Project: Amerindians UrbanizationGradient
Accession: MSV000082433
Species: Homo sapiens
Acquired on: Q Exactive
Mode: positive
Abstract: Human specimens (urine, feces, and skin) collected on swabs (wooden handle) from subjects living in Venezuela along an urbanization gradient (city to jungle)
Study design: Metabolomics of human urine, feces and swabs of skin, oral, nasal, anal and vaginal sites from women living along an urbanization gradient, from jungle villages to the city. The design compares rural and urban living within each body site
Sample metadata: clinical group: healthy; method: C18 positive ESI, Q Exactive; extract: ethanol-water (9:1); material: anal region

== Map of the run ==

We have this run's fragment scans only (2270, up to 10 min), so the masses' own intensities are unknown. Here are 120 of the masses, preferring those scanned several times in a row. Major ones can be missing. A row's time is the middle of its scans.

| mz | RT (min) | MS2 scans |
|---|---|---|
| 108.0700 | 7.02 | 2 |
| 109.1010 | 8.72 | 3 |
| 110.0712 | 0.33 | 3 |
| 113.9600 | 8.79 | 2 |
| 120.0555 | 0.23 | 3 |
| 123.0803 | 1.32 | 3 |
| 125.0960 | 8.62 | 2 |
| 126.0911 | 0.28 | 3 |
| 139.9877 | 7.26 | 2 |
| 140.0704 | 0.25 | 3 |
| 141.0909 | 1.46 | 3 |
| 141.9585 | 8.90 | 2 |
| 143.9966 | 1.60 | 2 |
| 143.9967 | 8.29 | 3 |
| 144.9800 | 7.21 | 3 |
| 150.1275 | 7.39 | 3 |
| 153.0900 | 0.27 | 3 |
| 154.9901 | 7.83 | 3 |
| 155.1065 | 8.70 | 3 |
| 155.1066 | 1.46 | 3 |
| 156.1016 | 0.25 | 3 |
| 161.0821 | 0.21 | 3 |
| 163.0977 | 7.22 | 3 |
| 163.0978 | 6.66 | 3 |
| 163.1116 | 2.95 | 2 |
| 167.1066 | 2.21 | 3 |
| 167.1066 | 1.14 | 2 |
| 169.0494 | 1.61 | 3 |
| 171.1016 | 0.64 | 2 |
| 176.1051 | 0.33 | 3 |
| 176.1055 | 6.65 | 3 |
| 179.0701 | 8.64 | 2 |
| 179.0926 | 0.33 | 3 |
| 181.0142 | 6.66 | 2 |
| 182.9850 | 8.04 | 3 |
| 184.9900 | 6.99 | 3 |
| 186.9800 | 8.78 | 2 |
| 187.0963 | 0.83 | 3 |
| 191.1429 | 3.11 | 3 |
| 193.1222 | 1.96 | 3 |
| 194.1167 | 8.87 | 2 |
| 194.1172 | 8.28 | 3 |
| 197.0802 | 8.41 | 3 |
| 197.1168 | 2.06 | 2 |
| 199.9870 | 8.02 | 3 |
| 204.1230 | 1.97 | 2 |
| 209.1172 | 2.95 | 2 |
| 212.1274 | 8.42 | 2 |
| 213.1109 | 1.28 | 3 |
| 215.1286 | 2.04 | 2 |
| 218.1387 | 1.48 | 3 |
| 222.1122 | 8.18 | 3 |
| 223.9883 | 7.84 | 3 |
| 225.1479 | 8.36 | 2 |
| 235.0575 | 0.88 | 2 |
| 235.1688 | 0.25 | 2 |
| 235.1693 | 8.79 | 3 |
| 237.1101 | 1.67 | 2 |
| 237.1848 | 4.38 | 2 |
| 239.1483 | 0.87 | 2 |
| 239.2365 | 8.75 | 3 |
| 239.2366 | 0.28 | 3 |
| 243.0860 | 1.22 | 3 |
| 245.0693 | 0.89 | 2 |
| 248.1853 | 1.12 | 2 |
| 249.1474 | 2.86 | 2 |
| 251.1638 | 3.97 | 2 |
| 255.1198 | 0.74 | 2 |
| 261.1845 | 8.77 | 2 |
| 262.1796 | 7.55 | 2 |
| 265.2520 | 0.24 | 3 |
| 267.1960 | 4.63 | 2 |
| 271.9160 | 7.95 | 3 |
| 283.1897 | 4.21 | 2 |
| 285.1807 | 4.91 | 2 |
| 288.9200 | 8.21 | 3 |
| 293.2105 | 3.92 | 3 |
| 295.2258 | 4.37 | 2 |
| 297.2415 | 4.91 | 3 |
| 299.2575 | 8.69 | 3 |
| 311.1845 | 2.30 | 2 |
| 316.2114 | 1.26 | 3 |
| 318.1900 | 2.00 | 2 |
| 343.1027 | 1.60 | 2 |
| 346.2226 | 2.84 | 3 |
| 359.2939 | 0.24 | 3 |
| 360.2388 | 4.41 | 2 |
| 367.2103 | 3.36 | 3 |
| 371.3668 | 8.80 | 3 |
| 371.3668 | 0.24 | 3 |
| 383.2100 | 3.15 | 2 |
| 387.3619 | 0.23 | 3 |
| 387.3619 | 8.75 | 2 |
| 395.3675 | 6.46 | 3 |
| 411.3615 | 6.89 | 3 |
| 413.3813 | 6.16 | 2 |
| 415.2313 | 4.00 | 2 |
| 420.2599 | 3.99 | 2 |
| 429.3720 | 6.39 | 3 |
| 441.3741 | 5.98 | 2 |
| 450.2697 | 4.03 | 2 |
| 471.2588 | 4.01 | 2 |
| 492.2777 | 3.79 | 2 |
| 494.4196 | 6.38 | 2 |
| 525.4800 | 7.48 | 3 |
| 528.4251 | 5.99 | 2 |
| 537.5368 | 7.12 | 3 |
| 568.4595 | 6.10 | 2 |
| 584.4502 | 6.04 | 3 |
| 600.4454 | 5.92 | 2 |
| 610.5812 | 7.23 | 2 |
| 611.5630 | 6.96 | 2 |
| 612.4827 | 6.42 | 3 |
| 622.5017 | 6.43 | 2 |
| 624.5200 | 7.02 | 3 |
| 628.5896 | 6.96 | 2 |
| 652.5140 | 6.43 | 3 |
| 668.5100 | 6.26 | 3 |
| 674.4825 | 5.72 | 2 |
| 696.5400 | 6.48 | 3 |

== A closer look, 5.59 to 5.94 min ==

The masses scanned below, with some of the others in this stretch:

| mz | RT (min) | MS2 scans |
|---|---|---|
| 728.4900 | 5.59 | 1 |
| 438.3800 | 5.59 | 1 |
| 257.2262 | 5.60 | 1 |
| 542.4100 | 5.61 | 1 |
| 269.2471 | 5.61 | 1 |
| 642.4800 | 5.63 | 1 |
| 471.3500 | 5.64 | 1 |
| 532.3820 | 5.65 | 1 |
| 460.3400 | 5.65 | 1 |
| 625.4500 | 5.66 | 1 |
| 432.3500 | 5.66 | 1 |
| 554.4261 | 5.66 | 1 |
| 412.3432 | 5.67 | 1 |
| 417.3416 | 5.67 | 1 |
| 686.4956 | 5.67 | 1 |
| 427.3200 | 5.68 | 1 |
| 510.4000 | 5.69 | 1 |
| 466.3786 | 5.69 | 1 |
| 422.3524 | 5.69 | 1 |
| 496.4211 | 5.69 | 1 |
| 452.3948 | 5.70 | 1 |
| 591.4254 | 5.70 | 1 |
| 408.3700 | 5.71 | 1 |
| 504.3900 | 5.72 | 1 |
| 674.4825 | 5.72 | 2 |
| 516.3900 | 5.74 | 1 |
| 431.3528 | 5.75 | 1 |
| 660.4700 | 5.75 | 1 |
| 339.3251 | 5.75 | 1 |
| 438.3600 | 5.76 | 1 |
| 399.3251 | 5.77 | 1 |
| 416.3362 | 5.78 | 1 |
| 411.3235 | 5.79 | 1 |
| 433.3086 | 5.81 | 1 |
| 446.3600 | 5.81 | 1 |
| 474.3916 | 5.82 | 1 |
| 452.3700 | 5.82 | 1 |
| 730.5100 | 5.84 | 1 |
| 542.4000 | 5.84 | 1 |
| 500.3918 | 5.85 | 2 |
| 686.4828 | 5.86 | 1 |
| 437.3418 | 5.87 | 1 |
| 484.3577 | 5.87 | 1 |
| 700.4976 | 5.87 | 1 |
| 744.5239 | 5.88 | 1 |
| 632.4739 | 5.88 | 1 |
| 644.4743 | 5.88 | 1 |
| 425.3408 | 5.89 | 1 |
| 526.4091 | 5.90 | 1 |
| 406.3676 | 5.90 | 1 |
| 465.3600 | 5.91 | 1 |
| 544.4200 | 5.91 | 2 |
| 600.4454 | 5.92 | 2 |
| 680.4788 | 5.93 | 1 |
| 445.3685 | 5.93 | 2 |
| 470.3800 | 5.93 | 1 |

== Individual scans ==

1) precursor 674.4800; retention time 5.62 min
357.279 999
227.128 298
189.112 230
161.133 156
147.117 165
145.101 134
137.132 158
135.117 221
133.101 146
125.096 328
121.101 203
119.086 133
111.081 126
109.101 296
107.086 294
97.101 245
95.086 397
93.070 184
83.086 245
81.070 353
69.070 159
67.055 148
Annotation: Tentative composition C36H68NO10+.
Annotated peaks: 67.055 C5H7+; 69.070 C5H9+; 81.070 C6H9+; 83.086 C6H11+; 93.070 C7H9+; 95.086 C7H11+; 97.101 C7H13+; 107.086 C8H11+; 109.101 C8H13+; 111.081 C7H11O+; 119.086 C9H11+; 135.117 C10H15+; 137.132 C10H17+; 145.101 C11H13+; 147.117 C11H15+; 161.133 C12H17+; 189.112 C9H17O4+; 227.128 C12H19O4+; 357.279 C24H37O2+

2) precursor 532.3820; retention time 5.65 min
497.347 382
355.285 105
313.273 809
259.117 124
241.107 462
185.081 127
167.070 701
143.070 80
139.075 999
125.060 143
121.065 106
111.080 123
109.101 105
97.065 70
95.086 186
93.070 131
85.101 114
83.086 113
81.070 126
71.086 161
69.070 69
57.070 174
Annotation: Tentative composition C28H54NO8+.
Annotated peaks: 57.070 C4H9+; 69.070 C5H9+; 71.086 C5H11+; 81.070 C6H9+; 83.086 C6H11+; 85.101 C6H13+; 93.070 C7H9+; 95.086 C7H11+; 97.065 C6H9O+; 109.101 C8H13+; 111.080 C7H11O+; 121.065 C8H9O+; 125.060 C7H9O2+; 139.075 C8H11O2+; 143.070 C7H11O3+; 167.070 C9H11O3+; 185.081 C9H13O4+; 241.107 C12H17O5+; 259.117 C12H19O6+; 313.273 C19H37O3+; 355.285 C21H39O4+; 497.347 C28H49O7+ loss of H2O + NH3

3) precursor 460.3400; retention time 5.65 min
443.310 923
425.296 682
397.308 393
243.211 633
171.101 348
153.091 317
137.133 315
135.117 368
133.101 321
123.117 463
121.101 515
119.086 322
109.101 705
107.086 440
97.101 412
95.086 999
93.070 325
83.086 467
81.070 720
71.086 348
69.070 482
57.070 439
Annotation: Tentative composition C26H47NNaO4+. Another ion of the same compound would help confirm this. Confidence 0.80.
Annotated peaks: 57.070 C4H9+; 69.070 C5H9+; 71.086 C5H11+; 81.070 C6H9+; 83.086 C6H11+; 93.070 C7H9+; 95.086 C7H11+; 97.101 C7H13+; 107.086 C8H11+; 109.101 C8H13+; 119.086 C9H11+; 123.117 C9H15+; 135.117 C10H15+; 137.133 C10H17+; 153.091 C9H13O2+; 171.101 C9H15O3+; 243.211 C18H27+; 397.308 C25H42NaO2+ loss of CH5NO2

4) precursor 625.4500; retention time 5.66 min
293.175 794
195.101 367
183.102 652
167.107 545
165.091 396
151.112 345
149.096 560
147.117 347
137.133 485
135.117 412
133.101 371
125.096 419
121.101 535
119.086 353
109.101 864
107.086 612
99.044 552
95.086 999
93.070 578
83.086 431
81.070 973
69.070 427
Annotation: Tentative composition C32H65O11+. Another ion of the same compound would help confirm this. Confidence 0.81.
Annotated peaks: 69.070 C5H9+; 81.070 C6H9+; 83.086 C6H11+; 93.070 C7H9+; 95.086 C7H11+; 99.044 C5H7O2+; 107.086 C8H11+; 109.101 C8H13+; 119.086 C9H11+; 135.117 C10H15+; 137.133 C10H17+; 147.117 C11H15+; 149.096 C10H13O+; 151.112 C10H15O+; 165.091 C10H13O2+; 167.107 C10H15O2+; 183.102 C10H15O3+; 195.101 C11H15O3+; 293.175 C17H25O4+

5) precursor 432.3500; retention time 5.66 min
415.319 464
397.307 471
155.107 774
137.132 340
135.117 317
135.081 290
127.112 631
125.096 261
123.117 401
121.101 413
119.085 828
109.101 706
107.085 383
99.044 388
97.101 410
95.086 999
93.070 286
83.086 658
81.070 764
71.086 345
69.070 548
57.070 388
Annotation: By mass alone: 137.132 C10H17+, 135.117 C10H15+, 123.117 C9H15+, 119.085 C9H11+, 109.101 C8H13+, 107.085 C8H11+, 99.044 C5H7O2+, 97.101 C7H13+, 95.086 C7H11+, 93.070 C7H9+, 83.086 C6H11+, 81.070 C6H9+, 71.086 C5H11+, 69.070 C5H9+, 57.070 C4H9+. Formula candidates: C24H50NO3S+, score 0.36.

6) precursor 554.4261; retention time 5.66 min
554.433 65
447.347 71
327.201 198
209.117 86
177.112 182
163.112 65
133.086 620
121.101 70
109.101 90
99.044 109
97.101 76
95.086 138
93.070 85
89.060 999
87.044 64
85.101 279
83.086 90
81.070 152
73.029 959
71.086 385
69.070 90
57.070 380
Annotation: Likely formula C28H56O9 ([M+NH4]+, ion C28H60NO9+). This scan alone may not settle the call. Confidence 0.91.
Structure candidates for C28H56O9 [M+NH4]+, most likely first: CCCCCCCCCCCCCC(=O)OCCOCCOCCOCCOCCOCCOCCO: 23%; none of these: 77%
Annotated peaks: 57.070 C4H9+; 69.070 C5H9+; 71.086 C5H11+; 73.029 C3H5O2+; 81.070 C6H9+; 83.086 C6H11+; 85.101 C6H13+; 87.044 C4H7O2+; 89.060 C4H9O2+; 93.070 C7H9+; 95.086 C7H11+; 97.101 C7H13+; 99.044 C5H7O2+; 109.101 C8H13+; 163.112 C11H15O+; 177.112 C8H17O4+; 209.117 C12H17O3+; 327.201 C14H31O8+

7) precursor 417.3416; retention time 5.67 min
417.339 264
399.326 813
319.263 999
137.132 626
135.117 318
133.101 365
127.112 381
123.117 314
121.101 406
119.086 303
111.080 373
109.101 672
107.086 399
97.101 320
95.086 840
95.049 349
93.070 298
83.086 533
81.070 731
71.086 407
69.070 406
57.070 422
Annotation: By mass alone: 137.132 C10H17+, 135.117 C10H15+, 123.117 C9H15+, 119.086 C9H11+, 109.101 C8H13+, 107.086 C8H11+, 97.101 C7H13+, 95.086 C7H11+, 95.049 C6H7O+, 93.070 C7H9+, 83.086 C6H11+, 81.070 C6H9+, 71.086 C5H11+, 69.070 C5H9+, 57.070 C4H9+.

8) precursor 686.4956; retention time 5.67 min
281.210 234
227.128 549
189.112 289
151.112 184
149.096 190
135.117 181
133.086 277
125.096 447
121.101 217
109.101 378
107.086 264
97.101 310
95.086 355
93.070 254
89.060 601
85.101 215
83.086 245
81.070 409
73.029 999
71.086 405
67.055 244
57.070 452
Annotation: By mass alone: 151.112 C10H15O+, 135.117 C10H15+, 109.101 C8H13+, 107.086 C8H11+, 97.101 C7H13+, 95.086 C7H11+, 93.070 C7H9+, 89.060 C4H9O2+, 85.101 C6H13+, 83.086 C6H11+, 81.070 C6H9+, 73.029 C3H5O2+, 71.086 C5H11+, 67.055 C5H7+, 57.070 C4H9+. Commonly read as 89.060 (polyethylene glycol unit), though other structures fit.

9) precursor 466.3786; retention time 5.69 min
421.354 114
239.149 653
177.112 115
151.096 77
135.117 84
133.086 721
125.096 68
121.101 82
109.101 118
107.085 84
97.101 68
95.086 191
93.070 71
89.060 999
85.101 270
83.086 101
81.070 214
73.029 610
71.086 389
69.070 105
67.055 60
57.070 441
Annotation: By mass alone: 135.117 C10H15+, 109.101 C8H13+, 107.085 C8H11+, 97.101 C7H13+, 95.086 C7H11+, 93.070 C7H9+, 89.060 C4H9O2+, 85.101 C6H13+, 83.086 C6H11+, 81.070 C6H9+, 73.029 C3H5O2+, 71.086 C5H11+, 69.070 C5H9+, 67.055 C5H7+, 57.070 C4H9+. Commonly read as 89.060 (polyethylene glycol unit), though other structures fit.

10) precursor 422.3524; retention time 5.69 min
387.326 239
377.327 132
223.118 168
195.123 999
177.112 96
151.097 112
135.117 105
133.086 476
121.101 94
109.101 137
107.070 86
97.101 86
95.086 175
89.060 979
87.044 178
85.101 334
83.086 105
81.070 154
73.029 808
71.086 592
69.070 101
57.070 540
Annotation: By mass alone: 135.117 C10H15+, 109.101 C8H13+, 107.070 C4H11O3+, 97.101 C7H13+, 95.086 C7H11+, 89.060 C4H9O2+, 87.044 C4H7O2+, 85.101 C6H13+, 83.086 C6H11+, 81.070 C6H9+, 73.029 C3H5O2+, 71.086 C5H11+, 69.070 C5H9+, 57.070 C4H9+. Commonly read as 89.060 (polyethylene glycol unit), though other structures fit.

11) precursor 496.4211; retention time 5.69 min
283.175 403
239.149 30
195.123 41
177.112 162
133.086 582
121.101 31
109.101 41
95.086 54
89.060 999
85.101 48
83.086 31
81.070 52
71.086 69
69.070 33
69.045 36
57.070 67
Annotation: Tentative composition C26H58NO7+. Confidence 0.67.
Structure candidates for C26H54O7 [M+NH4]+, most likely first: 3,6,9,12,15,18-Hexaoxadotriacontan-1-ol, CCCCCCCCCCCCCCOCCOCCOCCOCCOCCOCCO: 41%; none of these: 59%
Annotated peaks: 57.070 C4H9+; 71.086 C5H11+; 81.070 C6H9+; 85.101 C6H13+; 95.086 C7H11+; 109.101 C8H13+; 195.123 C8H19O5+; 283.175 C12H27O7+

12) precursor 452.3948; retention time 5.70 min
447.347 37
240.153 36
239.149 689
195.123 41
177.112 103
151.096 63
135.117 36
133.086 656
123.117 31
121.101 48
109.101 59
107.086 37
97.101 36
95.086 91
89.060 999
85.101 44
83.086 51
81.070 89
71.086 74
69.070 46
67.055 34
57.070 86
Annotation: [M+NH4]+ of C24H50O6; probably CCCCCCCCCCCCCCOCCOCCOCCOCCOCCO or a near isomer. Confidence 0.72.
Annotated peaks: 57.070 C4H9+; 69.070 C5H9+; 71.086 C5H11+; 81.070 C6H9+; 83.086 C6H11+; 85.101 C6H13+; 95.086 C7H11+; 109.101 C8H13+; 151.096 C6H15O4+; 195.123 C8H19O5+; 239.149 C10H23O6+

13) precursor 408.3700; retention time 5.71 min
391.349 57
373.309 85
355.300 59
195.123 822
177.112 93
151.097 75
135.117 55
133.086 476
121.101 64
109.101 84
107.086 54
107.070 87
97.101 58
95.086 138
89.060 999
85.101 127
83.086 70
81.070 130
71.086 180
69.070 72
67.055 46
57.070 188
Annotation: Likely formula C22H46O5 ([M+NH4]+, ion C22H50NO5+). Confidence 0.92.
Structure candidates for C22H46O5 [M+NH4]+, most likely first: 2-[2-[2-(2-tetradecoxyethoxy)ethoxy]ethoxy]ethanol, CCCCCCCCCCCCCCOCCOCCOCCOCCO: 44%; none of these: 56%
Annotated peaks: 57.070 C4H9+; 67.055 C5H7+; 69.070 C5H9+; 71.086 C5H11+; 81.070 C6H9+; 83.086 C6H11+; 85.101 C6H13+; 95.086 C7H11+; 97.101 C7H13+; 107.070 C4H11O3+; 107.086 C8H11+; 109.101 C8H13+; 135.117 C10H15+; 151.097 C6H15O4+; 195.123 C8H19O5+

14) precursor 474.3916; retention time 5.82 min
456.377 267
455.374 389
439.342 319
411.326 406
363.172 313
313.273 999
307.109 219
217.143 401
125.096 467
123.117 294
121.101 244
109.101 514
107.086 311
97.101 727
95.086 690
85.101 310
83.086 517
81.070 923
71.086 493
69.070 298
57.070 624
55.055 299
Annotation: Ion formula C30H52NO3+; adduct and structure open. Confidence 0.97.
Annotated peaks: 55.055 C4H7+; 57.070 C4H9+; 69.070 C5H9+; 71.086 C5H11+; 81.070 C6H9+; 83.086 C6H11+; 85.101 C6H13+; 95.086 C7H11+; 97.101 C7H13+; 107.086 C8H11+; 109.101 C8H13+; 123.117 C9H15+; 313.273 C19H37O3+; 411.326 C28H43O2+; 455.374 C30H49NO2+•

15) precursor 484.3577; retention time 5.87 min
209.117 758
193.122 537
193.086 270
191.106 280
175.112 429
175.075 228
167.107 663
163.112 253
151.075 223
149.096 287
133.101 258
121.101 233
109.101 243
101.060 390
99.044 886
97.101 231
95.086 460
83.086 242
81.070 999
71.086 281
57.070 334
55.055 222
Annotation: By mass alone: 163.112 C11H15O+, 149.096 C10H13O+, 109.101 C8H13+, 99.044 C5H7O2+, 97.101 C7H13+, 95.086 C7H11+, 83.086 C6H11+, 81.070 C6H9+, 71.086 C5H11+, 57.070 C4H9+, 55.055 C4H7+.

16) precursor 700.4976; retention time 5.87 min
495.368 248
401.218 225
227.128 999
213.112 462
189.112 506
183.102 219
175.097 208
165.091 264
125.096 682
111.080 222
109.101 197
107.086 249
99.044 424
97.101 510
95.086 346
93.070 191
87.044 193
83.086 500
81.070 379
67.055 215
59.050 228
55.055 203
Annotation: Tentative composition C38H70NO10+.
Annotated peaks: 55.055 C4H7+; 59.050 C3H7O+; 67.055 C5H7+; 81.070 C6H9+; 83.086 C6H11+; 87.044 C4H7O2+; 93.070 C7H9+; 95.086 C7H11+; 97.101 C7H13+; 99.044 C5H7O2+; 107.086 C8H11+; 109.101 C8H13+; 111.080 C7H11O+; 165.091 C10H13O2+; 175.097 C8H15O4+; 183.102 C10H15O3+; 189.112 C9H17O4+; 213.112 C11H17O4+; 227.128 C12H19O4+; 401.218 C20H33O8+; 495.368 C29H51O6+

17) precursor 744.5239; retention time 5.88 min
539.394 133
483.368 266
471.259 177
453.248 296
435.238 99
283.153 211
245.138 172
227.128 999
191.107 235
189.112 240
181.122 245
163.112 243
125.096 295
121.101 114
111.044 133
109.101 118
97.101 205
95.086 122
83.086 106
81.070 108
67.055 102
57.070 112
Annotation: Tentative composition C40H74NO11+.
Annotated peaks: 57.070 C4H9+; 67.055 C5H7+; 81.070 C6H9+; 83.086 C6H11+; 95.086 C7H11+; 97.101 C7H13+; 109.101 C8H13+; 111.044 C6H7O2+; 163.112 C11H15O+; 181.122 C11H17O2+; 189.112 C9H17O4+; 191.107 C12H15O2+; 227.128 C12H19O4+; 245.138 C12H21O5+; 283.153 C15H23O5+; 471.259 C24H39O9+; 483.368 C28H51O6+; 539.394 C31H55O7+

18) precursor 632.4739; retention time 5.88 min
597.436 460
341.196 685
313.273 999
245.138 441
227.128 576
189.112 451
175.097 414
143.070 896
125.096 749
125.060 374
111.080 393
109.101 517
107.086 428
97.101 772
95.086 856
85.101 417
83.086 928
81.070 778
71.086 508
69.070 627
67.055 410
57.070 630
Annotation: Tentative composition C34H66NO9+.
Annotated peaks: 57.070 C4H9+; 67.055 C5H7+; 69.070 C5H9+; 71.086 C5H11+; 81.070 C6H9+; 83.086 C6H11+; 85.101 C6H13+; 95.086 C7H11+; 97.101 C7H13+; 107.086 C8H11+; 109.101 C8H13+; 111.080 C7H11O+; 125.060 C7H9O2+; 143.070 C7H11O3+; 175.097 C8H15O4+; 189.112 C9H17O4+; 227.128 C12H19O4+; 245.138 C12H21O5+; 313.273 C19H37O3+; 341.196 C18H29O6+; 597.436 C34H61O8+ loss of H2O + NH3

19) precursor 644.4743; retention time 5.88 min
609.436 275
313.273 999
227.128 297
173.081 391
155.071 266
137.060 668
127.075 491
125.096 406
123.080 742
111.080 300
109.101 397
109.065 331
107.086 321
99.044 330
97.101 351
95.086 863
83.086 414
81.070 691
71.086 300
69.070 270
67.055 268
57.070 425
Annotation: Likely formula C35H62O9 ([M+NH4]+, ion C35H66NO9+). Confidence 0.78.
Annotated peaks: 57.070 C4H9+; 67.055 C5H7+; 69.070 C5H9+; 71.086 C5H11+; 81.070 C6H9+; 83.086 C6H11+; 95.086 C7H11+; 97.101 C7H13+; 99.044 C5H7O2+; 107.086 C8H11+; 109.065 C7H9O+; 109.101 C8H13+; 111.080 C7H11O+; 127.075 C7H11O2+; 137.060 C8H9O2+; 155.071 C8H11O3+; 173.081 C8H13O4+; 227.128 C12H19O4+; 313.273 C19H37O3+; 609.436 C35H61O8+ loss of H2O + NH3

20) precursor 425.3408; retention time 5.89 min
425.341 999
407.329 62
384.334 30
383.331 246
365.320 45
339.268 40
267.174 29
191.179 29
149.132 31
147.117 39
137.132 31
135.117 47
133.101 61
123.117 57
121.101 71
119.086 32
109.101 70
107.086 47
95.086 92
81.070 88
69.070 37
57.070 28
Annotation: Ion formula C29H45O2+; adduct and structure open. This scan alone may not settle the call. Confidence 0.98.
Annotated peaks: 57.070 C4H9+; 69.070 C5H9+; 81.070 C6H9+; 95.086 C7H11+; 107.086 C8H11+; 109.101 C8H13+; 119.086 C9H11+; 123.117 C9H15+; 135.117 C10H15+; 137.132 C10H17+; 147.117 C11H15+; 149.132 C11H17+; 191.179 C14H23+; 267.174 C19H23O+; 339.268 C24H35O+ loss of C5H10O; 365.320 C27H41+ loss of C2H4O2; 383.331 C27H43O+ loss of C2H2O; 407.329 C29H43O+ loss of H2O; 425.341 precursor

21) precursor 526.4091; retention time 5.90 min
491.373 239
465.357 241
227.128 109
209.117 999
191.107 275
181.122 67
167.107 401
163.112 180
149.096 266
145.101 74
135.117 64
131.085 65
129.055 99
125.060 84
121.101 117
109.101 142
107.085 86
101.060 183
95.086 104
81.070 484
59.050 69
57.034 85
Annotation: Likely formula C30H52O6 ([M+NH4]+, ion C30H56NO6+). Confidence 0.78.
Annotated peaks: 57.034 C3H5O+; 59.050 C3H7O+; 81.070 C6H9+; 95.086 C7H11+; 101.060 C5H9O2+; 107.085 C8H11+; 109.101 C8H13+; 125.060 C7H9O2+; 129.055 C6H9O3+; 131.085 C10H11+; 135.117 C10H15+; 145.101 C11H13+; 149.096 C10H13O+; 163.112 C11H15O+; 167.107 C10H15O2+; 181.122 C11H17O2+; 191.107 C12H15O2+; 209.117 C12H17O3+; 227.128 C12H19O4+; 465.357 C28H49O5+ loss of C2H7NO; 491.373 C30H51O5+ loss of H2O + NH3

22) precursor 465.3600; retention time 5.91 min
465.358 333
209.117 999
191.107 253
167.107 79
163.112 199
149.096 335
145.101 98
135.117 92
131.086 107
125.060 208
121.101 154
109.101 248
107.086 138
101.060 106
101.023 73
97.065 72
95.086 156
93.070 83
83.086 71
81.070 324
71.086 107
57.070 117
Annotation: Tentative composition C28H49O5+. May be an in-source fragment. Confidence 0.86.
Annotated peaks: 57.070 C4H9+; 71.086 C5H11+; 81.070 C6H9+; 83.086 C6H11+; 93.070 C7H9+; 95.086 C7H11+; 97.065 C6H9O+; 101.023 C4H5O3+; 101.060 C5H9O2+; 107.086 C8H11+; 109.101 C8H13+; 125.060 C7H9O2+; 131.086 C10H11+; 135.117 C10H15+; 145.101 C11H13+; 149.096 C10H13O+; 163.112 C11H15O+; 167.107 C10H15O2+; 191.107 C12H15O2+; 209.117 C12H17O3+; 465.358 precursor

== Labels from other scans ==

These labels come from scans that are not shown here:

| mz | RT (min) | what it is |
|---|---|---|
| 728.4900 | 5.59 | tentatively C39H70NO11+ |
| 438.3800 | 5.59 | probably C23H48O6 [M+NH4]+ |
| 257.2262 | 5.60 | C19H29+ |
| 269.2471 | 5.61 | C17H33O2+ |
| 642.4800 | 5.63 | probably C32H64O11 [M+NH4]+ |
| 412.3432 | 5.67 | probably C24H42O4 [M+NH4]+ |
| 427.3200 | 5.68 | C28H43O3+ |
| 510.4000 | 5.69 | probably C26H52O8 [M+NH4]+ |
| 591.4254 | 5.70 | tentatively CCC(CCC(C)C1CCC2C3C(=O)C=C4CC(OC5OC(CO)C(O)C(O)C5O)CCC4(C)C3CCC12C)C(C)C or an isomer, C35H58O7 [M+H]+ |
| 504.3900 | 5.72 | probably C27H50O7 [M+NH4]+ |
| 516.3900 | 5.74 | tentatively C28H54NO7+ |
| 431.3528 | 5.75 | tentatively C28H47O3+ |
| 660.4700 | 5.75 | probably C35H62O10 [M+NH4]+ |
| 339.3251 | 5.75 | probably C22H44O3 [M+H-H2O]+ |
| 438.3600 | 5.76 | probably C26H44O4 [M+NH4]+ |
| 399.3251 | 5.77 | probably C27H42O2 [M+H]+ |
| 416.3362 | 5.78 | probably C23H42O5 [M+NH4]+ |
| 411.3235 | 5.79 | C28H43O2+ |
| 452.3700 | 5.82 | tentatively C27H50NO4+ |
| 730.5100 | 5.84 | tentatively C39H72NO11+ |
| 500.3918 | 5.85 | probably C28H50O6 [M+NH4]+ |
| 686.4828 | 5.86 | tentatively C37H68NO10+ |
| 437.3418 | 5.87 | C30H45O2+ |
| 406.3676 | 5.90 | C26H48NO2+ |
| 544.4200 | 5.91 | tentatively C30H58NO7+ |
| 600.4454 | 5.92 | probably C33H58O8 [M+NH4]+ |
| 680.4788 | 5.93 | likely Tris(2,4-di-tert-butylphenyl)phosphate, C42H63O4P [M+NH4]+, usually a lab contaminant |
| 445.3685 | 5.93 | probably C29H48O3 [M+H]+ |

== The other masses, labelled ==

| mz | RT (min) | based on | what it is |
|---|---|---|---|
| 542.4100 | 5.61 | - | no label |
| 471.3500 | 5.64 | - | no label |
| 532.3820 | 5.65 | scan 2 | tentatively C28H54NO8+ |
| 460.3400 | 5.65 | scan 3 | tentatively C26H47NNaO4+ |
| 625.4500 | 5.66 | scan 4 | tentatively C32H65O11+ |
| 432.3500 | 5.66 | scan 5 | no label |
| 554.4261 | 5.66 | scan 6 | probably C28H56O9 [M+NH4]+ |
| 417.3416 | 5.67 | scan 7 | no label |
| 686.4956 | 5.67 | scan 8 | no label |
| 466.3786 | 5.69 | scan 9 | no label |
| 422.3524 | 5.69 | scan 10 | no label |
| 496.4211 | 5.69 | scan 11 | tentatively C26H58NO7+ |
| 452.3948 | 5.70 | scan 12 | likely CCCCCCCCCCCCCCOCCOCCOCCOCCOCCO or an isomer, C24H50O6 [M+NH4]+, usually a lab contaminant |
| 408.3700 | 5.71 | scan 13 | probably C22H46O5 [M+NH4]+ |
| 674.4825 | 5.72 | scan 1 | tentatively C36H68NO10+ |
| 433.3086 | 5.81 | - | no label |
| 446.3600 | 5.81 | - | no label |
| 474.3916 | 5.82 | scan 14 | C30H52NO3+ |
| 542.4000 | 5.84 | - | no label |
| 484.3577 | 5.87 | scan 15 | no label |
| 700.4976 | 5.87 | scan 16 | tentatively C38H70NO10+ |
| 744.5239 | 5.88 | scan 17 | tentatively C40H74NO11+ |
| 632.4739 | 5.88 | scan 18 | tentatively C34H66NO9+ |
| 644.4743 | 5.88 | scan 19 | probably C35H62O9 [M+NH4]+ |
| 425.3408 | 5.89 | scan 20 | probably C29H45O2+ |
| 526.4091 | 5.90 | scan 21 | probably C30H52O6 [M+NH4]+ |
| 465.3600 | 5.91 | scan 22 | tentatively C28H49O5+ |
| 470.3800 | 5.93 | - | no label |